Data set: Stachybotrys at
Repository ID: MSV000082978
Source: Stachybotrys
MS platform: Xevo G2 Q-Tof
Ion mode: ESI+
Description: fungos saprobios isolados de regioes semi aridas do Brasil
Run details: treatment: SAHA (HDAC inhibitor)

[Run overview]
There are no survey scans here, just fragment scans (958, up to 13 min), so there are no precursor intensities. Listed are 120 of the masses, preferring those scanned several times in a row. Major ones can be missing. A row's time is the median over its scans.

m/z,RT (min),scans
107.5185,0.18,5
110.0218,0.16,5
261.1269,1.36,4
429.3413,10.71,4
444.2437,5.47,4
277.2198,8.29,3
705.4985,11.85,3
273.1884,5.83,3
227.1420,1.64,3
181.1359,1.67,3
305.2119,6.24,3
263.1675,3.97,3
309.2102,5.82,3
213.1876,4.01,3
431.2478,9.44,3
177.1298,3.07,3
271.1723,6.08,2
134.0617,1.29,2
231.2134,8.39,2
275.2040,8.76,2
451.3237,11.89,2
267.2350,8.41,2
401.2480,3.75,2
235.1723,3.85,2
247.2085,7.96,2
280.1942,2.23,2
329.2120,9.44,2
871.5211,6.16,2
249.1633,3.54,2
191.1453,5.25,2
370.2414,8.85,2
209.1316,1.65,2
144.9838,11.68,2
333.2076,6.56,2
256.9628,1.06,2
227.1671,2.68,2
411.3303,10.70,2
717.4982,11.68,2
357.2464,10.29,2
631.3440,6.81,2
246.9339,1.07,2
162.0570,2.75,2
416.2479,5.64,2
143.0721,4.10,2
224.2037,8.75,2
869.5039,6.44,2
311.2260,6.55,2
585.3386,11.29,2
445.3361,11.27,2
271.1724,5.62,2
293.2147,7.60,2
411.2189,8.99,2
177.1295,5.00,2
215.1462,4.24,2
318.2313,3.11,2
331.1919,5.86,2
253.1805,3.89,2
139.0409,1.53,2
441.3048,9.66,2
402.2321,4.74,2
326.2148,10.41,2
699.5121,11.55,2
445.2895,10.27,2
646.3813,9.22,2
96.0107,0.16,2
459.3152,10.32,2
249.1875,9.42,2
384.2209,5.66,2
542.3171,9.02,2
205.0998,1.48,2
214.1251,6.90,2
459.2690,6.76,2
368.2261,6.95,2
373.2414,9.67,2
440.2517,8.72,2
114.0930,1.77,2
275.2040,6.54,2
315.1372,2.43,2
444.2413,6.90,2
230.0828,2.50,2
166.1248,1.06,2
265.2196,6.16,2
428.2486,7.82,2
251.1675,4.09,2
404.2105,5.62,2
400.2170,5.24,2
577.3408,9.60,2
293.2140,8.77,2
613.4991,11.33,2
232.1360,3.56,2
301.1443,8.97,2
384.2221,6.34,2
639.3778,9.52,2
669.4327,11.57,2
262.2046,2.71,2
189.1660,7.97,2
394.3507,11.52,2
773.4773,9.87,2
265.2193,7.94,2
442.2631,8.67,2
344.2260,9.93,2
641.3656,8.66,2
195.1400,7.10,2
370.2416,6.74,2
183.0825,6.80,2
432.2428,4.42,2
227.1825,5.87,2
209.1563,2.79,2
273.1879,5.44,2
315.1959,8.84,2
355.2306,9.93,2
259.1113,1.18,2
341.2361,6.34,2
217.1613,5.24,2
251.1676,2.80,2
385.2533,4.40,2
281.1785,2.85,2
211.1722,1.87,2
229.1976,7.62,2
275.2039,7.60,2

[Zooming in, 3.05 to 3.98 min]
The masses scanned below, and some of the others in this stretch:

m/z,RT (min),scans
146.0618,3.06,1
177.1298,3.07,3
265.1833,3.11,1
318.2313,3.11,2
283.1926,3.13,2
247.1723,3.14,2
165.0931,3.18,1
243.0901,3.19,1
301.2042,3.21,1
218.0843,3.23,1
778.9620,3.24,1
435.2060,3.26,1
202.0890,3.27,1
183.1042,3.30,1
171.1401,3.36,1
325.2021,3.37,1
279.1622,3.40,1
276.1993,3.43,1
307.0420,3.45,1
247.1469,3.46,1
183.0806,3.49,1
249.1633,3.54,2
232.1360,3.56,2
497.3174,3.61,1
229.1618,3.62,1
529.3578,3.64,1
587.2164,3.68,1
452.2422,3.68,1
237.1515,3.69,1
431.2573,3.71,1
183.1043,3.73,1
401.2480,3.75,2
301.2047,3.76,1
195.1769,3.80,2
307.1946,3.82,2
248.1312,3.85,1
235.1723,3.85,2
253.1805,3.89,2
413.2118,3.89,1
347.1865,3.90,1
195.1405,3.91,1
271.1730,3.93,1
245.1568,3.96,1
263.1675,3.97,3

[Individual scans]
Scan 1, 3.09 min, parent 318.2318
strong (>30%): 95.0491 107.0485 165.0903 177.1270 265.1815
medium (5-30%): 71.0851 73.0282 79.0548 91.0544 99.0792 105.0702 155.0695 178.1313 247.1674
C16H32NO5+; most likely C16H28O5 as [M+NH4]+. No structure assigned.
Peak assignments:
  71.0851 = C5H11+
  73.0282 = C3H5O2+
  79.0548 = C6H7+
  91.0544 = C7H7+
  95.0491 = C6H7O+
  99.0792 = C6H11O+
  105.0702 = C8H9+
  107.0485 = C7H7O+
  155.0695 = C8H11O3+
  165.0903 = C10H13O2+
  247.1674 = C16H23O2+

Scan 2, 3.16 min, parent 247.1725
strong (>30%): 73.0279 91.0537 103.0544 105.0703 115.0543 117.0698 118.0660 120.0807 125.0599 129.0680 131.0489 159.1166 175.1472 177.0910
Small ions: 73.0279 C3H5O2+. No confident formula. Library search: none.

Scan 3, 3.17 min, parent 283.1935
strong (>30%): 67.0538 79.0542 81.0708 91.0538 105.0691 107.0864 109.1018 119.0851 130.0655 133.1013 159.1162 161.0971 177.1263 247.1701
C16H27O4+; most likely C16H26O4 as [M+H]+. No structure assigned.
Peak assignments:
  67.0538 = C5H7+
  79.0542 = C6H7+
  81.0708 = C6H9+
  91.0538 = C7H7+
  105.0691 = C8H9+
  107.0864 = C8H11+
  109.1018 = C8H13+
  119.0851 = C9H11+
  177.1263 = C12H17O+
  247.1701 = C16H23O2+

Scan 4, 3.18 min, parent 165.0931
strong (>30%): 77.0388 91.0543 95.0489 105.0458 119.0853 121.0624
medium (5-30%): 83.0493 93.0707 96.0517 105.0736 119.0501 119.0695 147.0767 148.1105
Composition C10H13O2+; not identified further.
Peak assignments:
  77.0388 = C6H5+
  83.0493 = C5H7O+
  91.0543 = C7H7+
  93.0707 = C7H9+
  95.0489 = C6H7O+
  119.0853 = C9H11+

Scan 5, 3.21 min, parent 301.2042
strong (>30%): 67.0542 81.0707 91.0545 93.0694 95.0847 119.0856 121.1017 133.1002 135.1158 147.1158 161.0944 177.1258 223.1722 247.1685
Ion formula probably C16H29O5+. This ion alone may not settle the call.
Peak assignments:
  67.0542 = C5H7+
  81.0707 = C6H9+
  91.0545 = C7H7+
  93.0694 = C7H9+
  95.0847 = C7H11+
  119.0856 = C9H11+
  135.1158 = C10H15+
  147.1158 = C11H15+
  247.1685 = C16H23O2+

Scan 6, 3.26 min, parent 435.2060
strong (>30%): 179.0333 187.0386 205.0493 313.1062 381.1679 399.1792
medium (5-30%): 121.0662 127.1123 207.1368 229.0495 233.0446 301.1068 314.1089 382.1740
Ion formula probably C23H31O8+.
Peak assignments:
  127.1123 = C8H15O+
  179.0333 = C9H7O4+
  187.0386 = C11H7O3+
  205.0493 = C11H9O4+
  207.1368 = C13H19O2+
  229.0495 = C13H9O4+
  233.0446 = C12H9O5+
  301.1068 = C17H17O5+
  381.1679 = C23H25O5+
  399.1792 = C23H27O6+

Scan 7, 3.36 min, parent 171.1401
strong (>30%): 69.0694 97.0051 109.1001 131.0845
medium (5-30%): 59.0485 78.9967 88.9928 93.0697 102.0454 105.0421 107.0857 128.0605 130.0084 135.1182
C10H19O2+; most likely C10H18O2 as [M+H]+. No structure assigned. Some main peaks are unassigned, so the spectrum may be mixed.

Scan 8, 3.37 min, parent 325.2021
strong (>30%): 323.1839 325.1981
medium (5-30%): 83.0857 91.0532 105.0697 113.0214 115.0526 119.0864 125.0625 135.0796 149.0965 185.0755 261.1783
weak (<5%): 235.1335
Small ions: 149.0965 C10H13O+, 119.0864 C9H11+, 105.0697 C8H9+, 83.0857 C6H11+. No confident formula. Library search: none.

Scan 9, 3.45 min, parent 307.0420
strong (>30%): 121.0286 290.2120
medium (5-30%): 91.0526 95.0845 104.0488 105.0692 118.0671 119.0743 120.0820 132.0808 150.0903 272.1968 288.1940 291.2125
Small ions: 105.0692 C8H9+, 104.0488 C7H6N+. No confident formula. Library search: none.

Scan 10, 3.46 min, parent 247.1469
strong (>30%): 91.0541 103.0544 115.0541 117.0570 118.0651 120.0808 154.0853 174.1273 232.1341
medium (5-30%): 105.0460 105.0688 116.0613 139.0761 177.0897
Ion formula probably C14H19N2O2+.
Peak assignments:
  91.0541 = C7H7+
  103.0544 = C8H7+
  105.0688 = C8H9+
  115.0541 = C9H7+
  116.0613 = C9H8+•
  117.0570 = C8H7N+•
  118.0651 = C8H8N+
  120.0808 = C8H10N+
  139.0761 = C8H11O2+
  154.0853 = C8H12NO2+
  174.1273 = C12H16N+
  177.0897 = C11H13O2+

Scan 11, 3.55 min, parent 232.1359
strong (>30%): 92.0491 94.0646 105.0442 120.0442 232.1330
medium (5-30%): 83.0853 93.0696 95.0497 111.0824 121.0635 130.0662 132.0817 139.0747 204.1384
Composition C14H18NO2+; not identified further.
Peak assignments:
  83.0853 = C6H11+
  92.0491 = C6H6N+
  93.0696 = C7H9+
  94.0646 = C6H8N+
  95.0497 = C6H7O+
  120.0442 = C7H6NO+
  121.0635 = C8H9O+
  139.0747 = C8H11O2+
  204.1384 = C13H18NO+
  232.1330 = C14H18NO2+ precursor

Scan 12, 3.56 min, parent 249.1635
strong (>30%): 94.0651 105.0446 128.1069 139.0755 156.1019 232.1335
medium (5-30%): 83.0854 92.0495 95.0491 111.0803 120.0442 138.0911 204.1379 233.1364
[M+H]+ of C14H20N2O2; best candidate, uncertain: N'-phenyloctanediamide, NC(=O)CCCCCCC(=O)Nc1ccccc1. Class: Benzene and substituted derivatives.
Peak assignments:
  83.0854 = C6H11+
  92.0495 = C6H6N+
  94.0651 = C6H8N+
  95.0491 = C6H7O+
  105.0446 = C6H5N2+
  111.0803 = C7H11O+
  120.0442 = C7H6NO+
  128.1069 = C7H14NO+
  138.0911 = C8H12NO+
  139.0755 = C8H11O2+
  156.1019 = C8H14NO2+
  204.1379 = C13H18NO+
  232.1335 = C14H18NO2+
Chance of each structure for C14H20N2O2 [M+H]+:
  0.66 N'-phenyloctanediamide, NC(=O)CCCCCCC(=O)Nc1ccccc1
  0.34 none of these

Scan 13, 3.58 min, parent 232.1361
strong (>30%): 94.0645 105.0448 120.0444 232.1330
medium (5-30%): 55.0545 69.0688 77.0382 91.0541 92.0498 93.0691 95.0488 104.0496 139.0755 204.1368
Appears at about the same time as scan 12, and the two masses fit one molecule, C14H20N2O2, as [M+H]+ there and [M+H-NH3]+ here. That would make the ion C14H18NO2+.
Peak assignments:
  55.0545 = C4H7+
  69.0688 = C5H9+
  77.0382 = C6H5+
  91.0541 = C7H7+
  92.0498 = C6H6N+
  93.0691 = C7H9+
  94.0645 = C6H8N+
  95.0488 = C6H7O+
  104.0496 = C7H6N+
  120.0444 = C7H6NO+
  139.0755 = C8H11O2+
  204.1368 = C13H18NO+
  232.1330 = C14H18NO2+ precursor

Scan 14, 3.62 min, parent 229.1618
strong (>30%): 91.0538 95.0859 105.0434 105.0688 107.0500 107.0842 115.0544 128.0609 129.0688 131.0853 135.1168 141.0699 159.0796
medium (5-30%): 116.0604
Candidate ion formulas, none certain: C16H21O+ 0.68. Assuming C16H21O+: fragment formulas: 159.0796 C11H11O+, 141.0699 C11H9+, 135.1168 C10H15+, 131.0853 C10H11+, 129.0688 C10H9+, 115.0544 C9H7+, 107.0842 C8H11+, 107.0500 C7H7O+, 105.0688 C8H9+, 95.0859 C7H11+, 91.0538 C7H7+. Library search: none.

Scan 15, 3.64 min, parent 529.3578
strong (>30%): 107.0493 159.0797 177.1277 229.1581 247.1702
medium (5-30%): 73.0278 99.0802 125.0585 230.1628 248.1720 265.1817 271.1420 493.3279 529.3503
Ion formula probably C32H49O6+.
Peak assignments:
  73.0278 = C3H5O2+
  99.0802 = C6H11O+
  107.0493 = C7H7O+
  125.0585 = C7H9O2+
  159.0797 = C11H11O+
  177.1277 = C12H17O+
  229.1581 = C16H21O+
  247.1702 = C16H23O2+
  493.3279 = C32H45O4+
  529.3503 = C32H49O6+ precursor

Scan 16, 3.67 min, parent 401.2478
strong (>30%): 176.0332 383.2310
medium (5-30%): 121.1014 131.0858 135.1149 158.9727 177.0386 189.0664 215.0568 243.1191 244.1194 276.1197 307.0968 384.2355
Ion formula probably C23H33N2O4+.
Peak assignments:
  131.0858 = C10H11+
  176.0332 = C9H6NO3+
  189.0664 = C10H9N2O2+
  215.0568 = C12H9NO3+•
  244.1194 = C14H16N2O2+•
  383.2310 = C23H31N2O3+

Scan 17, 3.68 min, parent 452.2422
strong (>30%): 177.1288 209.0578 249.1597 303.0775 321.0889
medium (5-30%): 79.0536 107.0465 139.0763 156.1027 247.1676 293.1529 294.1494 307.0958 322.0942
Losses from the precursor: C8H13NO5 to 249.1597. Small ions: 156.1027 C8H14NO2+, 79.0536 C6H7+. No confident formula. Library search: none.

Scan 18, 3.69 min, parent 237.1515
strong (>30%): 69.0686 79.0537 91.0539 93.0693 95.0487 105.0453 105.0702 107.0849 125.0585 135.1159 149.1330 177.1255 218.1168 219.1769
Composition C14H21O3+; not identified further.
Peak assignments:
  79.0537 = C6H7+
  91.0539 = C7H7+
  93.0693 = C7H9+
  95.0487 = C6H7O+
  105.0702 = C8H9+
  107.0849 = C8H11+
  125.0585 = C7H9O2+
  135.1159 = C10H15+
  149.1330 = C11H17+

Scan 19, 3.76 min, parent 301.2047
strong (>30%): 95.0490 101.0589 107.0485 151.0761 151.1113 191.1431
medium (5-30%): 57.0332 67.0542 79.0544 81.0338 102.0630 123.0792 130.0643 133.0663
Small ions: 81.0338 C5H5O+, 79.0544 C6H7+, 67.0542 C5H7+, 57.0332 C3H5O+. Candidate ion formulas, none certain: C16H29O5+ 0.36. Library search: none.

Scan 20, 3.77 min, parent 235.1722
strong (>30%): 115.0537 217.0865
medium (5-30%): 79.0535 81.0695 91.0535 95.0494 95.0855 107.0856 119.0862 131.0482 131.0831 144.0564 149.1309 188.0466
Composition C15H23O2+; not identified further. Some main peaks are unassigned, so the spectrum may be mixed.

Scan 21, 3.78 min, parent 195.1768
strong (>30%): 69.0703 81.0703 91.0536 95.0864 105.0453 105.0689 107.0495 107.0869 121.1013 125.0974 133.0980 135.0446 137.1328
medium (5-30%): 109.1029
Small ions: 95.0864 C7H11+. No confident formula. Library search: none.

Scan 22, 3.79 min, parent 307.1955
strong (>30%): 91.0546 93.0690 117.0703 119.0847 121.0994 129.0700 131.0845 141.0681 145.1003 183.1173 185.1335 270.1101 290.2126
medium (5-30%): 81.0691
Ion formula probably C18H27O4+. A better scan would help confirm this.
Peak assignments:
  81.0691 = C6H9+
  91.0546 = C7H7+
  93.0690 = C7H9+
  117.0703 = C9H9+
  119.0847 = C9H11+
  129.0700 = C10H9+
  131.0845 = C10H11+
  145.1003 = C11H13+

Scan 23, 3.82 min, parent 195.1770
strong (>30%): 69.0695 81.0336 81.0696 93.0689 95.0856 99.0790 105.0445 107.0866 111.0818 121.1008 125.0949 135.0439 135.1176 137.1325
Small ions: 135.1176 C10H15+. No confident formula. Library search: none.

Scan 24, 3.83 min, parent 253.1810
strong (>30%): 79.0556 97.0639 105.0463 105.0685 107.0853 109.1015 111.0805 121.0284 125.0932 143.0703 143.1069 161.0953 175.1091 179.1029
Small ions: 143.1069 C8H15O2+, 109.1015 C8H13+, 107.0853 C8H11+. No confident formula. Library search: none.

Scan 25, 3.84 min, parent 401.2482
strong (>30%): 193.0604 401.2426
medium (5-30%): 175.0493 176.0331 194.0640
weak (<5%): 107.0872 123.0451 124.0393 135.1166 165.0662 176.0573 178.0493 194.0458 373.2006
C23H33N2O4+; most likely C23H32N2O4 as [M+H]+. No structure assigned.
Peak assignments:
  175.0493 = C9H7N2O2+
  176.0331 = C9H6NO3+
  178.0493 = C9H8NO3+
  193.0604 = C9H9N2O3+
  401.2426 = C23H33N2O4+ precursor

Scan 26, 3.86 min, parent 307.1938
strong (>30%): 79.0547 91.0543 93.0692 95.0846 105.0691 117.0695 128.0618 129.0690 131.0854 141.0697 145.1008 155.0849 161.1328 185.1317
Composition C18H27O4+; not identified further.
Peak assignments:
  79.0547 = C6H7+
  91.0543 = C7H7+
  93.0692 = C7H9+
  95.0846 = C7H11+
  105.0691 = C8H9+
  117.0695 = C9H9+
  128.0618 = C10H8+•
  129.0690 = C10H9+
  131.0854 = C10H11+
  141.0697 = C11H9+
  145.1008 = C11H13+
  155.0849 = C12H11+
  161.1328 = C12H17+
  185.1317 = C14H17+

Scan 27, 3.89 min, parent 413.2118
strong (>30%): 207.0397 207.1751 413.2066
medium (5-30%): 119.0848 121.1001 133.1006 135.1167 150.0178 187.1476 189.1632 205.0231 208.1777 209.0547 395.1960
Ion formula probably C23H29N2O5+. The call may need more than this one scan.
Peak assignments:
  119.0848 = C9H11+
  135.1167 = C10H15+
  150.0178 = C7H4NO3+
  187.1476 = C14H19+
  189.1632 = C14H21+
  205.0231 = C9H5N2O4+
  207.0397 = C9H7N2O4+
  207.1751 = C14H23O+
  209.0547 = C9H9N2O4+
  395.1960 = C23H27N2O4+
  413.2066 = C23H29N2O5+ precursor

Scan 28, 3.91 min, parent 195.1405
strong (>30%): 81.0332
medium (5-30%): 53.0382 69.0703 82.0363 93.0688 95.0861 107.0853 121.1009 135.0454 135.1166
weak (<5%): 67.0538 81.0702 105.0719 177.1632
C12H19O2+; most likely C12H18O2 as [M+H]+. No structure assigned.
Peak assignments:
  53.0382 = C4H5+
  67.0538 = C5H7+
  69.0703 = C5H9+
  81.0332 = C5H5O+
  81.0702 = C6H9+
  93.0688 = C7H9+
  95.0861 = C7H11+
  107.0853 = C8H11+
  135.1166 = C10H15+
Chance of each structure for C12H18O2 [M+H]+:
  0.28 1-(furan-2-yl)octan-3-one, CCCCCC(=O)CCc1ccco1
  0.72 none of these

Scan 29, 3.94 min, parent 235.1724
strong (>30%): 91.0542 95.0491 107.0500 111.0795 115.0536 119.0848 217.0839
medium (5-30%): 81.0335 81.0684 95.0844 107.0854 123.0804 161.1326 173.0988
Composition C15H23O2+; not identified further.
Peak assignments:
  81.0335 = C5H5O+
  91.0542 = C7H7+
  95.0491 = C6H7O+
  95.0844 = C7H11+
  107.0500 = C7H7O+
  107.0854 = C8H11+
  111.0795 = C7H11O+
  115.0536 = C9H7+
  119.0848 = C9H11+
  123.0804 = C8H11O+
  161.1326 = C12H17+

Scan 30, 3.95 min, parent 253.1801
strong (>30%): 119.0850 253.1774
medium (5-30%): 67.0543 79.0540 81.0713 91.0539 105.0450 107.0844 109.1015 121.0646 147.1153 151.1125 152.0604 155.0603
Small ions: 151.1125 C10H15O+, 119.0850 C9H11+, 109.1015 C8H13+, 91.0539 C7H7+, 79.0540 C6H7+, 67.0543 C5H7+. Often a marker: 91.0539 (benzyl or tropylium); isomers are possible. No confident formula. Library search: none.

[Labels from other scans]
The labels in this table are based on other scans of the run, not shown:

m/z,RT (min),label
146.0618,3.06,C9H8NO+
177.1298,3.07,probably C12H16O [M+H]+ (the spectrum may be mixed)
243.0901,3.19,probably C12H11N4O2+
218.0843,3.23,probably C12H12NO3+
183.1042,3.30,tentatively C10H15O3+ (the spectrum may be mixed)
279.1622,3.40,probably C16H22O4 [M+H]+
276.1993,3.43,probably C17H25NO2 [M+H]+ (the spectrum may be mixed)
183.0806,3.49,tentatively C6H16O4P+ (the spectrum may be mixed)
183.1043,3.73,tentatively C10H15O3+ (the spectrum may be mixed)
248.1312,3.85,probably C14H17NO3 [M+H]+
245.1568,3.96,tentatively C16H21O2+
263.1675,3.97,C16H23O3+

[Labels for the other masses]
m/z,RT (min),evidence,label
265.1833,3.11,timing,probably [M+H-2H2O]+ of the molecule that gives 318.2313 (C16H28O5)
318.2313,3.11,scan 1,probably C16H28O5 [M+NH4]+
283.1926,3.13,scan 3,probably C16H26O4 [M+H]+
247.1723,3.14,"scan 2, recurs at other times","unassigned (perhaps background, or a peak's tail)"
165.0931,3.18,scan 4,C10H13O2+
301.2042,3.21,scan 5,tentatively C16H29O5+
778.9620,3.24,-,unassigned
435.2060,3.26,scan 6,tentatively C23H31O8+
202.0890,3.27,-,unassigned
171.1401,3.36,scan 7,probably C10H18O2 [M+H]+ (the spectrum may be mixed)
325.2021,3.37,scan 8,unassigned
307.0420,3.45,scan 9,unassigned
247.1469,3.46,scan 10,tentatively C14H19N2O2+
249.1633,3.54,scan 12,"tentatively N'-phenyloctanediamide, C14H20N2O2 [M+H]+"
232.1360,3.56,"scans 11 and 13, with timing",probably [M+H-NH3]+ of the molecule that gives 249.1633 (tentatively N'-phenyloctanediamide)
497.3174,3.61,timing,probably [2M+H]+ of the molecule that gives 249.1633 (tentatively N'-phenyloctanediamide)
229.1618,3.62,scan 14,unassigned
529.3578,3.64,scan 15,tentatively C32H49O6+
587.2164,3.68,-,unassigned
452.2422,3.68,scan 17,unassigned
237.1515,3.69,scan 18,C14H21O3+
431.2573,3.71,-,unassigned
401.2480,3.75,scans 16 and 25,probably C23H32N2O4 [M+H]+
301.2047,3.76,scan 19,unassigned
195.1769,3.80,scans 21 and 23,unassigned
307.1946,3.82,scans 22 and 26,tentatively C18H27O4+
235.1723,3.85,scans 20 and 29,probably C15H23O2+ (the spectrum may be mixed)
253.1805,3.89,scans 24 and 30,unassigned
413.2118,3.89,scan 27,tentatively C23H29N2O5+
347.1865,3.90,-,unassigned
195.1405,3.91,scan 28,probably C12H18O2 [M+H]+
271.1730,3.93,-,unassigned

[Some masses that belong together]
- At 3.11 min, 2 masses probably come from one molecule, C16H28O5: 318.2313 [M+NH4]+ and 265.1833 [M+H-2H2O]+.
- At 3.54 min, 3 masses probably come from one molecule, tentatively N'-phenyloctanediamide (C14H20N2O2): 249.1633 [M+H]+, 497.3174 [2M+H]+ and 232.1360 [M+H-NH3]+.